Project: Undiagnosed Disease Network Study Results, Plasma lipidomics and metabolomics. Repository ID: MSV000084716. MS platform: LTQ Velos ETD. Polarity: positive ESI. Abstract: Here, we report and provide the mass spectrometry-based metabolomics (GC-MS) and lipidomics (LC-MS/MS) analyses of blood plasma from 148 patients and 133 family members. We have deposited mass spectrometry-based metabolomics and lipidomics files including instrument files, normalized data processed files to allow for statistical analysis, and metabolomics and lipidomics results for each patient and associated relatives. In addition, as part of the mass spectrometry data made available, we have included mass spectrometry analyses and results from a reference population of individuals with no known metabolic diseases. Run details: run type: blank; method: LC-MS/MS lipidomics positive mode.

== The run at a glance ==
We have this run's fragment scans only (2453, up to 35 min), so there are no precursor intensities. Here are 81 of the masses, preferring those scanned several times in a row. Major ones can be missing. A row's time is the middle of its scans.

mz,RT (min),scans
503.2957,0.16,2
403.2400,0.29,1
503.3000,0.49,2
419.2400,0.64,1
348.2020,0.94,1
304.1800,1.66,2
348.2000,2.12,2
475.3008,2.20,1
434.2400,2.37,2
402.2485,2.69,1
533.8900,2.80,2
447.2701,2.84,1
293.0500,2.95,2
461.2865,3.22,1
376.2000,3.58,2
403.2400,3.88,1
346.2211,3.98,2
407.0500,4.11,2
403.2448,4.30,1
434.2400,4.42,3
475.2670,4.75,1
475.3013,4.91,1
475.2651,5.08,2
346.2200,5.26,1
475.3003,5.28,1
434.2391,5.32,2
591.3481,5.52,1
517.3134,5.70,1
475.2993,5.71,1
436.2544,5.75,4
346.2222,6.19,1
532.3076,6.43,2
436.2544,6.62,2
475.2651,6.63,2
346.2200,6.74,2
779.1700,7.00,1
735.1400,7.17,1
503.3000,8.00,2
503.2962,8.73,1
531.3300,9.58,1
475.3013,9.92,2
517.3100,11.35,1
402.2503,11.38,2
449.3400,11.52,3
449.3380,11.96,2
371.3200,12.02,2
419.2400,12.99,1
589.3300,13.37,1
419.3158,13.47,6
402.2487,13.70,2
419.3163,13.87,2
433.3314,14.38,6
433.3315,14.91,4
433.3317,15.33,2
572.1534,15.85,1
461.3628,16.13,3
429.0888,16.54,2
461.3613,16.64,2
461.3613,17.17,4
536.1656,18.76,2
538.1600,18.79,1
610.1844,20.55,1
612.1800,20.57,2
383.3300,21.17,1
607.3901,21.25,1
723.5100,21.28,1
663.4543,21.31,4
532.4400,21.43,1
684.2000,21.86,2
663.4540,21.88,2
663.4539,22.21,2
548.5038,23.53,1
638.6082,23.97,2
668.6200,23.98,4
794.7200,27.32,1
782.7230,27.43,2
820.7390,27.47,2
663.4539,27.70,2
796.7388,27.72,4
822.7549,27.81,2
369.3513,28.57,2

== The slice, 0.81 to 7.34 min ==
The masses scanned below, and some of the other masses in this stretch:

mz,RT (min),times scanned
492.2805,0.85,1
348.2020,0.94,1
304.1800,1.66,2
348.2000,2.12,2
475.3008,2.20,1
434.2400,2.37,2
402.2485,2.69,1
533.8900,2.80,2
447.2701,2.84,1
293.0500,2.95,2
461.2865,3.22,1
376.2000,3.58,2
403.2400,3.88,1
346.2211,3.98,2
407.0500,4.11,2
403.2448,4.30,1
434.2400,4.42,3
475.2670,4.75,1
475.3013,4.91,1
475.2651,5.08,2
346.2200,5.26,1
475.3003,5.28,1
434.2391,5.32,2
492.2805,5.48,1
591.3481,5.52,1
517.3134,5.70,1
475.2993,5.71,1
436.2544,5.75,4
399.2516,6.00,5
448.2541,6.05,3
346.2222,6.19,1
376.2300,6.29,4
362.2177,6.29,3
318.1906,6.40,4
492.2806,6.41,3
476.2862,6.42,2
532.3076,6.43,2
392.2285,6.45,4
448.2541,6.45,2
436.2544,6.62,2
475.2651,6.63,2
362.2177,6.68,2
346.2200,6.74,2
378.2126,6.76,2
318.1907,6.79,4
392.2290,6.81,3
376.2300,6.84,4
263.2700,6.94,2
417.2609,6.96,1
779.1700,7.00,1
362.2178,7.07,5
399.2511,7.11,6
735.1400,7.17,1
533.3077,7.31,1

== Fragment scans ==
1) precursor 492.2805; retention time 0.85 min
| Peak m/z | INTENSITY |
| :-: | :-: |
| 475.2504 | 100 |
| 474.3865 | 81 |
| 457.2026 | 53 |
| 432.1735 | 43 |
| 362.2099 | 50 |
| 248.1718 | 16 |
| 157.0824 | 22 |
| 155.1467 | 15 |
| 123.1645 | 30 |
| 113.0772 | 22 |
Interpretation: Best ion formula, uncertain: C23H42NO10+. This scan alone may not settle the call.

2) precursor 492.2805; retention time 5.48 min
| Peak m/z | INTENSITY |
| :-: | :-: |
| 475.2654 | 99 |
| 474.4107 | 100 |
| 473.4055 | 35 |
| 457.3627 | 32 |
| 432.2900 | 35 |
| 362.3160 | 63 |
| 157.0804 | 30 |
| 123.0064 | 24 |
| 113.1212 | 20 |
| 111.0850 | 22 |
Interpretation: Best ion formula, uncertain: C23H42NO10+. This scan alone may not settle the call.

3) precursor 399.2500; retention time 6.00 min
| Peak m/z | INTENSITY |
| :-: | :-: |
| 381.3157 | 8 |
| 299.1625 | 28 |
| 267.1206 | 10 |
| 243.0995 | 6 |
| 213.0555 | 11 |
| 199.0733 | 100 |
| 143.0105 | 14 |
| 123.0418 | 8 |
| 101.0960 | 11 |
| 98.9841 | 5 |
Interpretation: Likely Tri(butoxyethyl)phosphate, CCCCOCCOP(=O)(OCCOCCCC)OCCOCCCC (C18H39O7P, [M+H]+). Confidence 0.89. Class: Organic phosphoric acids and derivatives.
Ranked candidates for C18H39O7P [M+H]+: Tri(butoxyethyl)phosphate, CCCCOCCOP(=O)(OCCOCCCC)OCCOCCCC (0.89) | none of these (0.11)
Peak assignments: 299.1625 C12H28O6P+ from *OP(=O)(OCCOCCCC)OCCOCCCC | 243.0995 C8H20O6P+ | 199.0733 C6H16O5P+ | 143.0105 C2H8O5P+ | 101.0960 C6H13O+ from *CCOCCCC | 98.9841 H4O4P+

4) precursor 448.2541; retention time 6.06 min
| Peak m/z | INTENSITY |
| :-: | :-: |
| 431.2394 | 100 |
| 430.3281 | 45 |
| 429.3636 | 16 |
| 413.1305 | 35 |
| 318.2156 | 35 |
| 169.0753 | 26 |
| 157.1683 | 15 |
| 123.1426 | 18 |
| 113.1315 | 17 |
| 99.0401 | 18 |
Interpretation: No annotation.

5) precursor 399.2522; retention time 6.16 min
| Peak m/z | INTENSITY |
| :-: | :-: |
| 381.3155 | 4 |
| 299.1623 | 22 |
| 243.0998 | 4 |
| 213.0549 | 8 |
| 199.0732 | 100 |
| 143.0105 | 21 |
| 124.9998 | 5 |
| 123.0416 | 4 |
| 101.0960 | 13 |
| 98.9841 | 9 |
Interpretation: Best ion formula, uncertain: C25H35O4+. This spectrum alone may not be enough to confirm it. Some main peaks are unassigned, so the spectrum may be mixed.

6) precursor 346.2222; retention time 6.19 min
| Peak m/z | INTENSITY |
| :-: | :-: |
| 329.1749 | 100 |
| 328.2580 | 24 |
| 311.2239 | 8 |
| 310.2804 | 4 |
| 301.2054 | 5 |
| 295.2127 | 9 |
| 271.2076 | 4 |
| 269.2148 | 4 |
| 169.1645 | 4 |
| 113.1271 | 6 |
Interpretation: The ion is C17H32NO6+. This scan alone may not settle the call. Some main peaks are unassigned, so the spectrum may be mixed.

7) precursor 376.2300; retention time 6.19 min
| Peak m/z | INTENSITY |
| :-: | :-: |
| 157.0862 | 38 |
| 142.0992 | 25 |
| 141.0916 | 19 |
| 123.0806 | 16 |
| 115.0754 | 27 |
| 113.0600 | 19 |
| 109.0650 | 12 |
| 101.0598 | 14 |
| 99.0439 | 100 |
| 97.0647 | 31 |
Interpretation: Candidate ion formulas, none certain: C16H35NNaO7+ 0.75. The first would be C16H35NO7 as [M+Na]+. Assuming C16H35NNaO7+: assigned ions: 157.0862 C8H13O3+, 141.0916 C8H13O2+, 123.0806 C8H11O+, 115.0754 C6H11O2+, 113.0600 C6H9O2+, 109.0650 C7H9O+, 101.0598 C5H9O2+, 99.0439 C5H7O2+, 97.0647 C6H9O+.

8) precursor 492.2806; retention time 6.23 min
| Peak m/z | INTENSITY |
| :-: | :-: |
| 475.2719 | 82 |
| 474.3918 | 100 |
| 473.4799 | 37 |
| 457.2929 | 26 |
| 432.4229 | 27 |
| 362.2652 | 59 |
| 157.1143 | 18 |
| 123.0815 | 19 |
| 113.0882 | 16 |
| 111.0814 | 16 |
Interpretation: Best ion formula, uncertain: C23H42NO10+. This scan alone may not settle the call.

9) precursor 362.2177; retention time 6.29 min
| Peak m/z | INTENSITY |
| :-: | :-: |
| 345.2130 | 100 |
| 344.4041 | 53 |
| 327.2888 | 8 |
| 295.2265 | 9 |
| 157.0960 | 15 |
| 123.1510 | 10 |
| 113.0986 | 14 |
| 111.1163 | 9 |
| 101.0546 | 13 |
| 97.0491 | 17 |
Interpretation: Best ion formula, uncertain: C17H32NO7+. This scan alone may not settle the call.

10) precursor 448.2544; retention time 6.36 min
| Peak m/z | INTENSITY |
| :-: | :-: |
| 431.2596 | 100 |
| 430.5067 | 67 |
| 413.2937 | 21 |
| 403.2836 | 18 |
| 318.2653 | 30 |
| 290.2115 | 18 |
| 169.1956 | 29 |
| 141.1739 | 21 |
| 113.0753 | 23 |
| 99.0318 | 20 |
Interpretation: Low-mass fragments fit 169.1956 C12H25+.

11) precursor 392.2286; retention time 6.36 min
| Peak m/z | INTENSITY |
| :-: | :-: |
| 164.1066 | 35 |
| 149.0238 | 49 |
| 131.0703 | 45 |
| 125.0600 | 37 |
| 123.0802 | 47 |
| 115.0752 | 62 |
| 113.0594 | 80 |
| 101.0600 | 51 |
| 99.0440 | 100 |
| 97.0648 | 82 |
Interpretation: Best ion formula, uncertain: C18H34NO8+. Confidence 0.64.
Peak assignments: 164.1066 C10H14NO+ | 149.0238 C8H5O3+ | 131.0703 C6H11O3+ | 125.0600 C7H9O2+ | 123.0802 C8H11O+ | 115.0752 C6H11O2+ | 113.0594 C6H9O2+ | 101.0600 C5H9O2+ | 99.0440 C5H7O2+ | 97.0648 C6H9O+

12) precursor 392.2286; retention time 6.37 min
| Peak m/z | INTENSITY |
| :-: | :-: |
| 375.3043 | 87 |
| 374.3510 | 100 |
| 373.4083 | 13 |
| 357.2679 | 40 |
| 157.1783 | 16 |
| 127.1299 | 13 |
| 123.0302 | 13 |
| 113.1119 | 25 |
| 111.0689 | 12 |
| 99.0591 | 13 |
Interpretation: Best ion formula, uncertain: C18H34NO8+. This scan alone may not settle the call.

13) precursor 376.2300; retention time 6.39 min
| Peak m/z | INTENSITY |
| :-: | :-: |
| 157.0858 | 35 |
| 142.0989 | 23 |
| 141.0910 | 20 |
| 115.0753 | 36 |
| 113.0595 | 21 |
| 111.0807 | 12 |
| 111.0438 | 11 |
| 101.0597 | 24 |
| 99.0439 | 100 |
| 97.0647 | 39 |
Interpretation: Candidate ion formulas, none certain: C16H35NNaO7+ 0.65; C22H34NO2S+ 0.35. The first would be C16H35NO7 as [M+Na]+. Assuming C16H35NNaO7+: peaks explained: 157.0858 C8H13O3+, 141.0910 C8H13O2+, 115.0753 C6H11O2+, 113.0595 C6H9O2+, 111.0807 C7H11O+, 111.0438 C6H7O2+, 101.0597 C5H9O2+, 99.0439 C5H7O2+, 97.0647 C6H9O+.

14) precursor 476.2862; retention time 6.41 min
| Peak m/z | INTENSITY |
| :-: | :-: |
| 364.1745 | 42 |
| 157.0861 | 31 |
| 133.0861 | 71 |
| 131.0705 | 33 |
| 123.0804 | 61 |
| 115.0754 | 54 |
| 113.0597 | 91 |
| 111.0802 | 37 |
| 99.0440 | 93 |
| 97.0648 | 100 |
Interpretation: Best ion formula, uncertain: C23H42NO9+. Confidence 0.75.
Peak assignments: 157.0861 C8H13O3+ | 133.0861 C6H13O3+ | 131.0705 C6H11O3+ | 123.0804 C8H11O+ | 115.0754 C6H11O2+ | 113.0597 C6H9O2+ | 111.0802 C7H11O+ | 99.0440 C5H7O2+ | 97.0648 C6H9O+

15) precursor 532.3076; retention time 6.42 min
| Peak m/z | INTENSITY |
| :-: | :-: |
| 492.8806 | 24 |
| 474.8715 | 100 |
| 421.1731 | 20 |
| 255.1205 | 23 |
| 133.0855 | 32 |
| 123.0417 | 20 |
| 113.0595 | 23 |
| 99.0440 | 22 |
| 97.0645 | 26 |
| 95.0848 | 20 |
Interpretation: Low-mass fragments fit 113.0595 C6H9O2+, 99.0440 C5H7O2+, 97.0645 C6H9O+.

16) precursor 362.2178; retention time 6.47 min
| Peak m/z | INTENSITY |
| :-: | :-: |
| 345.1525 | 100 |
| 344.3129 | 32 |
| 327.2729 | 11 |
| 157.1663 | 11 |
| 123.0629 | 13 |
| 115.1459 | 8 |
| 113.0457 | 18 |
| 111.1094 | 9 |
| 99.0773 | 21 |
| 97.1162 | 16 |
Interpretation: Best ion formula, uncertain: C17H32NO7+. This scan alone may not settle the call.

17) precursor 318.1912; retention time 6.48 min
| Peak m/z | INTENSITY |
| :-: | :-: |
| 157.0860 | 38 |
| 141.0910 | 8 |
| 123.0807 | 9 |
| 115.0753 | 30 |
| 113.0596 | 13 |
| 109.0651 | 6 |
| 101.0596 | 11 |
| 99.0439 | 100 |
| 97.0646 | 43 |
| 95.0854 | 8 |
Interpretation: C15H28NO6+; most likely C15H24O6 as [M+NH4]+. No structure assigned. Confidence 0.87.
Ranked candidates for C15H24O6 [M+NH4]+: CC=COC1C(C2COC(C)(C)O2)OC2OC(C)(C)OC21 (0.11) | none of these (0.89)
Peak assignments: 157.0860 C8H13O3+ | 141.0910 C8H13O2+ | 123.0807 C8H11O+ | 115.0753 C6H11O2+ | 113.0596 C6H9O2+ | 109.0651 C7H9O+ | 101.0596 C5H9O2+ | 99.0439 C5H7O2+ | 97.0646 C6H9O+ | 95.0854 C7H11+

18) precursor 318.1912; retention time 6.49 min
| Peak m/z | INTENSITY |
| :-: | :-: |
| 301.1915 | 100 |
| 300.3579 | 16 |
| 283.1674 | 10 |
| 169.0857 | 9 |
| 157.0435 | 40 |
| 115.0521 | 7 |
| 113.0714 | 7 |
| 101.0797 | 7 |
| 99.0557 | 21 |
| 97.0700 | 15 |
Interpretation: The ion is C15H28NO6+. This scan alone may not settle the call. Some main peaks are unassigned, so the spectrum may be mixed.

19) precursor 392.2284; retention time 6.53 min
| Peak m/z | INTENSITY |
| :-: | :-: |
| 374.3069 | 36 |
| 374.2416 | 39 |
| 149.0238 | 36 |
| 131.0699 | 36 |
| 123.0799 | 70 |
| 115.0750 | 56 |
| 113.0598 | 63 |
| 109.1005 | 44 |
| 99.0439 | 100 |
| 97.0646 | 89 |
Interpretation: Best ion formula, uncertain: C18H34NO8+. Confidence 0.64.
Peak assignments: 149.0238 C8H5O3+ | 131.0699 C6H11O3+ | 123.0799 C8H11O+ | 115.0750 C6H11O2+ | 113.0598 C6H9O2+ | 109.1005 C8H13+ | 99.0439 C5H7O2+ | 97.0646 C6H9O+

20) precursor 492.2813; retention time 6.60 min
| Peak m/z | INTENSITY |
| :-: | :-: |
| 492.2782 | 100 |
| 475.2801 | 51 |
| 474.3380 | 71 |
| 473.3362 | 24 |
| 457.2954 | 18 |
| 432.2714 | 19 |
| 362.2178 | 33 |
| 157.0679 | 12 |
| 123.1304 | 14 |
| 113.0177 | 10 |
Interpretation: Best ion formula, uncertain: C23H42NO10+. This scan alone may not settle the call.

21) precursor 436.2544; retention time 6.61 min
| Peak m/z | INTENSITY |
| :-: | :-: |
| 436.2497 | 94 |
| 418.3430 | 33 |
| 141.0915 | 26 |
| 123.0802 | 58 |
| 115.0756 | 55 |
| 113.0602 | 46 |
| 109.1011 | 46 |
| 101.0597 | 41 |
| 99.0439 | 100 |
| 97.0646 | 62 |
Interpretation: Low-mass fragments fit 141.0915 C8H13O2+, 123.0802 C8H11O+, 115.0756 C6H11O2+, 113.0602 C6H9O2+, 109.1011 C8H13+, 101.0597 C5H9O2+, 99.0439 C5H7O2+, 97.0646 C6H9O+. Candidate ion formulas, none certain: C20H38NO9+ 0.25.

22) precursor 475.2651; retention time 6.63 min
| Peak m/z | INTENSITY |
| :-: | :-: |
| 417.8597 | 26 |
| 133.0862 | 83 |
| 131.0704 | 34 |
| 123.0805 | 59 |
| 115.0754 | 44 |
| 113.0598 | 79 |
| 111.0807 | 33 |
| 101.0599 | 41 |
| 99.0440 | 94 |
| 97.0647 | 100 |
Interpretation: Low-mass fragments fit 133.0862 C6H13O3+, 131.0704 C6H11O3+, 123.0805 C8H11O+, 115.0754 C6H11O2+, 113.0598 C6H9O2+, 111.0807 C7H11O+, 101.0599 C5H9O2+, 99.0440 C5H7O2+, 97.0647 C6H9O+. Possible markers: 133.0862 (polyethylene glycol unit).

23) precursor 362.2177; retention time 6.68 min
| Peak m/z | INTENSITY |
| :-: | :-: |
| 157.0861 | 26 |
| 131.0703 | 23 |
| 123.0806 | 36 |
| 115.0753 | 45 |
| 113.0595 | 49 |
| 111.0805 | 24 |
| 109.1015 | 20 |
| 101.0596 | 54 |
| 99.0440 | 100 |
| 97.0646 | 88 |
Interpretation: C17H32NO7+; most likely C17H28O7 as [M+NH4]+. No structure assigned. Confidence 0.79.
Peak assignments: 157.0861 C8H13O3+ | 131.0703 C6H11O3+ | 123.0806 C8H11O+ | 115.0753 C6H11O2+ | 113.0595 C6H9O2+ | 111.0805 C7H11O+ | 109.1015 C8H13+ | 101.0596 C5H9O2+ | 99.0440 C5H7O2+ | 97.0646 C6H9O+

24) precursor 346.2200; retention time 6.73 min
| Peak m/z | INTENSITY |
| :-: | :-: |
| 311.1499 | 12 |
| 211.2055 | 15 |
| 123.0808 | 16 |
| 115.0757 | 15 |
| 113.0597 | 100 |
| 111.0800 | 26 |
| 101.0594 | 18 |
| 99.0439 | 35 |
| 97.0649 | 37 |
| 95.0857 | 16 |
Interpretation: Low-mass fragments fit 123.0808 C8H11O+, 115.0757 C6H11O2+, 113.0597 C6H9O2+, 101.0594 C5H9O2+, 99.0439 C5H7O2+, 97.0649 C6H9O+, 95.0857 C7H11+.

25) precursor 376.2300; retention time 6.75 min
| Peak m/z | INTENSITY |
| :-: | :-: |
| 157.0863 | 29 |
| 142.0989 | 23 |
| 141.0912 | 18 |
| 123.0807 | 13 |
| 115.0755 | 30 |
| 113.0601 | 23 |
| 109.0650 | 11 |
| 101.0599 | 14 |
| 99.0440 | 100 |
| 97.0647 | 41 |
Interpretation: Low-mass fragments fit 157.0863 C8H13O3+, 141.0912 C8H13O2+, 123.0807 C8H11O+, 115.0755 C6H11O2+, 113.0601 C6H9O2+, 109.0650 C7H9O+, 101.0599 C5H9O2+, 99.0440 C5H7O2+, 97.0647 C6H9O+. Candidate ion formulas, none certain: C22H34NO2S+ 0.45.

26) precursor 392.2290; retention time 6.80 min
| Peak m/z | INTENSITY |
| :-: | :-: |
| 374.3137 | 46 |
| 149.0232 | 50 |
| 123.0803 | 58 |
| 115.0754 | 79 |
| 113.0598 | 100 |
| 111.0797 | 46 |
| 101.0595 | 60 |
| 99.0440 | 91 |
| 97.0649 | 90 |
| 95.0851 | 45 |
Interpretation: Best ion formula, uncertain: C18H34NO8+. Confidence 0.64.
Peak assignments: 149.0232 C8H5O3+ | 123.0803 C8H11O+ | 115.0754 C6H11O2+ | 113.0598 C6H9O2+ | 111.0797 C7H11O+ | 101.0595 C5H9O2+ | 99.0440 C5H7O2+ | 97.0649 C6H9O+ | 95.0851 C7H11+

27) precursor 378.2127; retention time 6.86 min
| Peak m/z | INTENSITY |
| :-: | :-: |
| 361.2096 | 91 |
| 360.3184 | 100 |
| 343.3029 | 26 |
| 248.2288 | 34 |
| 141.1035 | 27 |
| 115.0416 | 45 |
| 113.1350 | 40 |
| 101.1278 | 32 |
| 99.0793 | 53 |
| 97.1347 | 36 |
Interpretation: Best ion formula, uncertain: C17H32NO8+. This scan alone may not settle the call.

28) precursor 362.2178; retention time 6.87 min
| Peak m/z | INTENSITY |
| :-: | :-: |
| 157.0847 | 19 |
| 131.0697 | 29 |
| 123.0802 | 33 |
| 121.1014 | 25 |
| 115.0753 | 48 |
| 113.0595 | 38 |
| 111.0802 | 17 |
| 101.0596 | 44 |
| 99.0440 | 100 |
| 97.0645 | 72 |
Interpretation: C17H32NO7+; most likely C17H28O7 as [M+NH4]+. No structure assigned. Confidence 0.79.
Peak assignments: 131.0697 C6H11O3+ | 123.0802 C8H11O+ | 121.1014 C9H13+ | 115.0753 C6H11O2+ | 113.0595 C6H9O2+ | 111.0802 C7H11O+ | 101.0596 C5H9O2+ | 99.0440 C5H7O2+ | 97.0645 C6H9O+

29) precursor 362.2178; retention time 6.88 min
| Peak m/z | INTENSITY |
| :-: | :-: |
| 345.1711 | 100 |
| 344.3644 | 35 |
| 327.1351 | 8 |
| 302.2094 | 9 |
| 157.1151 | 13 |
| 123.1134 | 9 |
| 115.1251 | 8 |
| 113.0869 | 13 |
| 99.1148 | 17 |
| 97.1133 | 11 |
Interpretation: The ion is C17H32NO7+. This scan alone may not settle the call.

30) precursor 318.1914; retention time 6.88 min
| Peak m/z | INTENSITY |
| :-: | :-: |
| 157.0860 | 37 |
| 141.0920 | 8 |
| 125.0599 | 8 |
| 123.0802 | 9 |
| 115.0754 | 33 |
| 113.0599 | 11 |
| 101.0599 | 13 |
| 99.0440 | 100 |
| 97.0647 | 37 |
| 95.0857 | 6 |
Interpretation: C15H28NO6+; most likely C15H24O6 as [M+NH4]+. No structure assigned. Confidence 0.88.
Ranked candidates for C15H24O6 [M+NH4]+: CC=COC1C(C2COC(C)(C)O2)OC2OC(C)(C)OC21 (0.11) | none of these (0.89)
Peak assignments: 157.0860 C8H13O3+ | 141.0920 C8H13O2+ | 125.0599 C7H9O2+ | 123.0802 C8H11O+ | 115.0754 C6H11O2+ | 113.0599 C6H9O2+ | 101.0599 C5H9O2+ | 99.0440 C5H7O2+ | 97.0647 C6H9O+ | 95.0857 C7H11+

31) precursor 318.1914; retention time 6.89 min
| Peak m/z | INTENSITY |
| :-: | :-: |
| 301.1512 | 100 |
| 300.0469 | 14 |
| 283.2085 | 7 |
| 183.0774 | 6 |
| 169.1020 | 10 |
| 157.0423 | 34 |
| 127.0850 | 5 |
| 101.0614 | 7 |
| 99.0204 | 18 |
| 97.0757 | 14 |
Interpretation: The ion is C15H28NO6+. This scan alone may not settle the call.

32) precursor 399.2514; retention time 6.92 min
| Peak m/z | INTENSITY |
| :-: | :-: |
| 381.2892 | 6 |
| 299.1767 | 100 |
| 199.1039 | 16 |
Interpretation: Best ion formula, uncertain: C18H40O7P+. This scan alone may not settle the call. Confidence 0.60.
Ranked candidates for C18H39O7P [M+H]+: Tri(butoxyethyl)phosphate, CCCCOCCOP(=O)(OCCOCCCC)OCCOCCCC (0.38) | none of these (0.62)
Peak assignments: 299.1767 C16H28O3P+

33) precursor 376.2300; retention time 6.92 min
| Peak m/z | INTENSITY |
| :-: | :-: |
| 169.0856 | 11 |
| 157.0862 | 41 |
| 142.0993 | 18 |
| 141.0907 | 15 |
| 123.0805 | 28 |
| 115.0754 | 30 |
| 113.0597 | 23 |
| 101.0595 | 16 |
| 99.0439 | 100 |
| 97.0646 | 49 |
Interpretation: Low-mass fragments fit 157.0862 C8H13O3+, 141.0907 C8H13O2+, 123.0805 C8H11O+, 115.0754 C6H11O2+, 113.0597 C6H9O2+, 101.0595 C5H9O2+, 99.0439 C5H7O2+, 97.0646 C6H9O+.

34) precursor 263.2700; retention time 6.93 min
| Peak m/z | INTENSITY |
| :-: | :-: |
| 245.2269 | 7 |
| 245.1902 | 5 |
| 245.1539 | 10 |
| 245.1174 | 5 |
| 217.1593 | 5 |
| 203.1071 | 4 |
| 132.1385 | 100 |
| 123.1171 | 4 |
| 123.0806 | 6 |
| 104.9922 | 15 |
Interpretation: Best ion formula, uncertain: C14H35N2O2+. Confidence 0.74.
Peak assignments: 132.1385 C7H18NO+ | 123.1171 C9H15+

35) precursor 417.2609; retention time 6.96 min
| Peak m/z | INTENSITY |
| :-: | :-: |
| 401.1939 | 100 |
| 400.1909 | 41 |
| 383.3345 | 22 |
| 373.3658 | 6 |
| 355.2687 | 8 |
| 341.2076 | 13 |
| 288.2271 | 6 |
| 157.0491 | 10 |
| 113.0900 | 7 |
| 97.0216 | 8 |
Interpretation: Best ion formula, uncertain: C18H42O8P+. This ion alone may not settle the call. Some main peaks are unassigned, so the spectrum may be mixed.

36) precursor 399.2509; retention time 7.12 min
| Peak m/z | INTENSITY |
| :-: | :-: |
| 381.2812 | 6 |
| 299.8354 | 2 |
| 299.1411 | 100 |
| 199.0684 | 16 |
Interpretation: Best ion formula, uncertain: C18H40O7P+. This scan alone may not settle the call. Some main peaks are unassigned, so the spectrum may be mixed.

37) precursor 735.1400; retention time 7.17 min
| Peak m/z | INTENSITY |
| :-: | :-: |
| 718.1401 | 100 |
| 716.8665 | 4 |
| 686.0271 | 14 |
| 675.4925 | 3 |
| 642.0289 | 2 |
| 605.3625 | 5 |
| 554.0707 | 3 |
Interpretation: Candidate ion formulas, none certain: C32H31O20+ 0.24.

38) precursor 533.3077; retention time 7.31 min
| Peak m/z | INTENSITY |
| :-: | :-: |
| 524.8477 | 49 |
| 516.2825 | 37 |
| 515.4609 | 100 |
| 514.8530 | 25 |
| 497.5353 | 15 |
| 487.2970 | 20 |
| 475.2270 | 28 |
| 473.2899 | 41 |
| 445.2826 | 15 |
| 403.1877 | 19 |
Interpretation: Best ion formula, uncertain: C25H45N2O10+. This ion alone may not settle the call.

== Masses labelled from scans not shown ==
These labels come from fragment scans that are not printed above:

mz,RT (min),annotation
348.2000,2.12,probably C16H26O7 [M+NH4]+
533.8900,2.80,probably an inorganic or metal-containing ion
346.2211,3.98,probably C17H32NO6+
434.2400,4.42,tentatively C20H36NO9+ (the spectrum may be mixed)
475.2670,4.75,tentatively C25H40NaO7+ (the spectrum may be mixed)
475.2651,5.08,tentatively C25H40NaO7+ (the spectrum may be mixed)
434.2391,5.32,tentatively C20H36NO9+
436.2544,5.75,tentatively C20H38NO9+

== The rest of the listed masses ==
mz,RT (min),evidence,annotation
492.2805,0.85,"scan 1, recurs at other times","tentatively C23H42NO10+ (perhaps background, or a peak's tail)"
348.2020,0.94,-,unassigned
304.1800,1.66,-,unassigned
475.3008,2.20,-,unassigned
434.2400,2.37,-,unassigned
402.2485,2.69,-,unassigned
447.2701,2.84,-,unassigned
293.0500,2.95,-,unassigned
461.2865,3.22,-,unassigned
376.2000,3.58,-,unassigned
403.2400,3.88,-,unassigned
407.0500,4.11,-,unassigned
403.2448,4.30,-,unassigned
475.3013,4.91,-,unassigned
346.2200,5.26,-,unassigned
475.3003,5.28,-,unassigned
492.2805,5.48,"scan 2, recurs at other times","tentatively C23H42NO10+ (perhaps background, or a peak's tail)"
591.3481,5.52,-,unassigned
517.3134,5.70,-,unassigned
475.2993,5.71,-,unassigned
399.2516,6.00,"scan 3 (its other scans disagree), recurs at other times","likely Tri(butoxyethyl)phosphate, C18H39O7P [M+H]+, usually a lab contaminant (perhaps background, or a peak's tail)"
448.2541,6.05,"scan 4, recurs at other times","unassigned (perhaps background, or a peak's tail)"
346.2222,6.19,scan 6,probably C17H32NO6+ (the spectrum may be mixed)
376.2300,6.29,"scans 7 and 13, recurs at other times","unassigned (perhaps background, or a peak's tail)"
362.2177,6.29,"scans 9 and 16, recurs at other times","tentatively C17H32NO7+ (perhaps background, or a peak's tail)"
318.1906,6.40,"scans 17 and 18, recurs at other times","probably C15H24O6 [M+NH4]+ (perhaps background, or a peak's tail)"
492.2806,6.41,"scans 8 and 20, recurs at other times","tentatively C23H42NO10+ (perhaps background, or a peak's tail)"
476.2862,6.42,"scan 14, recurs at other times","tentatively C23H42NO9+ (perhaps background, or a peak's tail)"
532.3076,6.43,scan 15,unassigned
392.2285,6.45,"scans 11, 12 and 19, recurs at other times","tentatively C18H34NO8+ (perhaps background, or a peak's tail)"
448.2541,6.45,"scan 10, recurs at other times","unassigned (perhaps background, or a peak's tail)"
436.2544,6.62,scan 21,unassigned
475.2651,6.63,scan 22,unassigned
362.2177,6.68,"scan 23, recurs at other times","probably C17H28O7 [M+NH4]+ (perhaps background, or a peak's tail)"
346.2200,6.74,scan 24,unassigned
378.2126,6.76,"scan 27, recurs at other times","tentatively C17H32NO8+ (perhaps background, or a peak's tail)"
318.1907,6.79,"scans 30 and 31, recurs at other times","probably C15H24O6 [M+NH4]+ (perhaps background, or a peak's tail)"
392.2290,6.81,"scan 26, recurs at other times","tentatively C18H34NO8+ (perhaps background, or a peak's tail)"
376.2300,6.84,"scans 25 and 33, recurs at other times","unassigned (perhaps background, or a peak's tail)"
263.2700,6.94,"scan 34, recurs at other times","tentatively C14H35N2O2+ (perhaps background, or a peak's tail)"
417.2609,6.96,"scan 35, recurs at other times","tentatively C18H42O8P+ (the spectrum may be mixed) (perhaps background, or a peak's tail)"
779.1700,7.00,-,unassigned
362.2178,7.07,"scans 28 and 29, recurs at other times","probably C17H28O7 [M+NH4]+ (perhaps background, or a peak's tail)"
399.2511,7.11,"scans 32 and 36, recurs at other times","tentatively C18H40O7P+ (perhaps background, or a peak's tail)"
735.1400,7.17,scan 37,unassigned
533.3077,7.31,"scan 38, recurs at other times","tentatively C25H45N2O10+ (perhaps background, or a peak's tail)"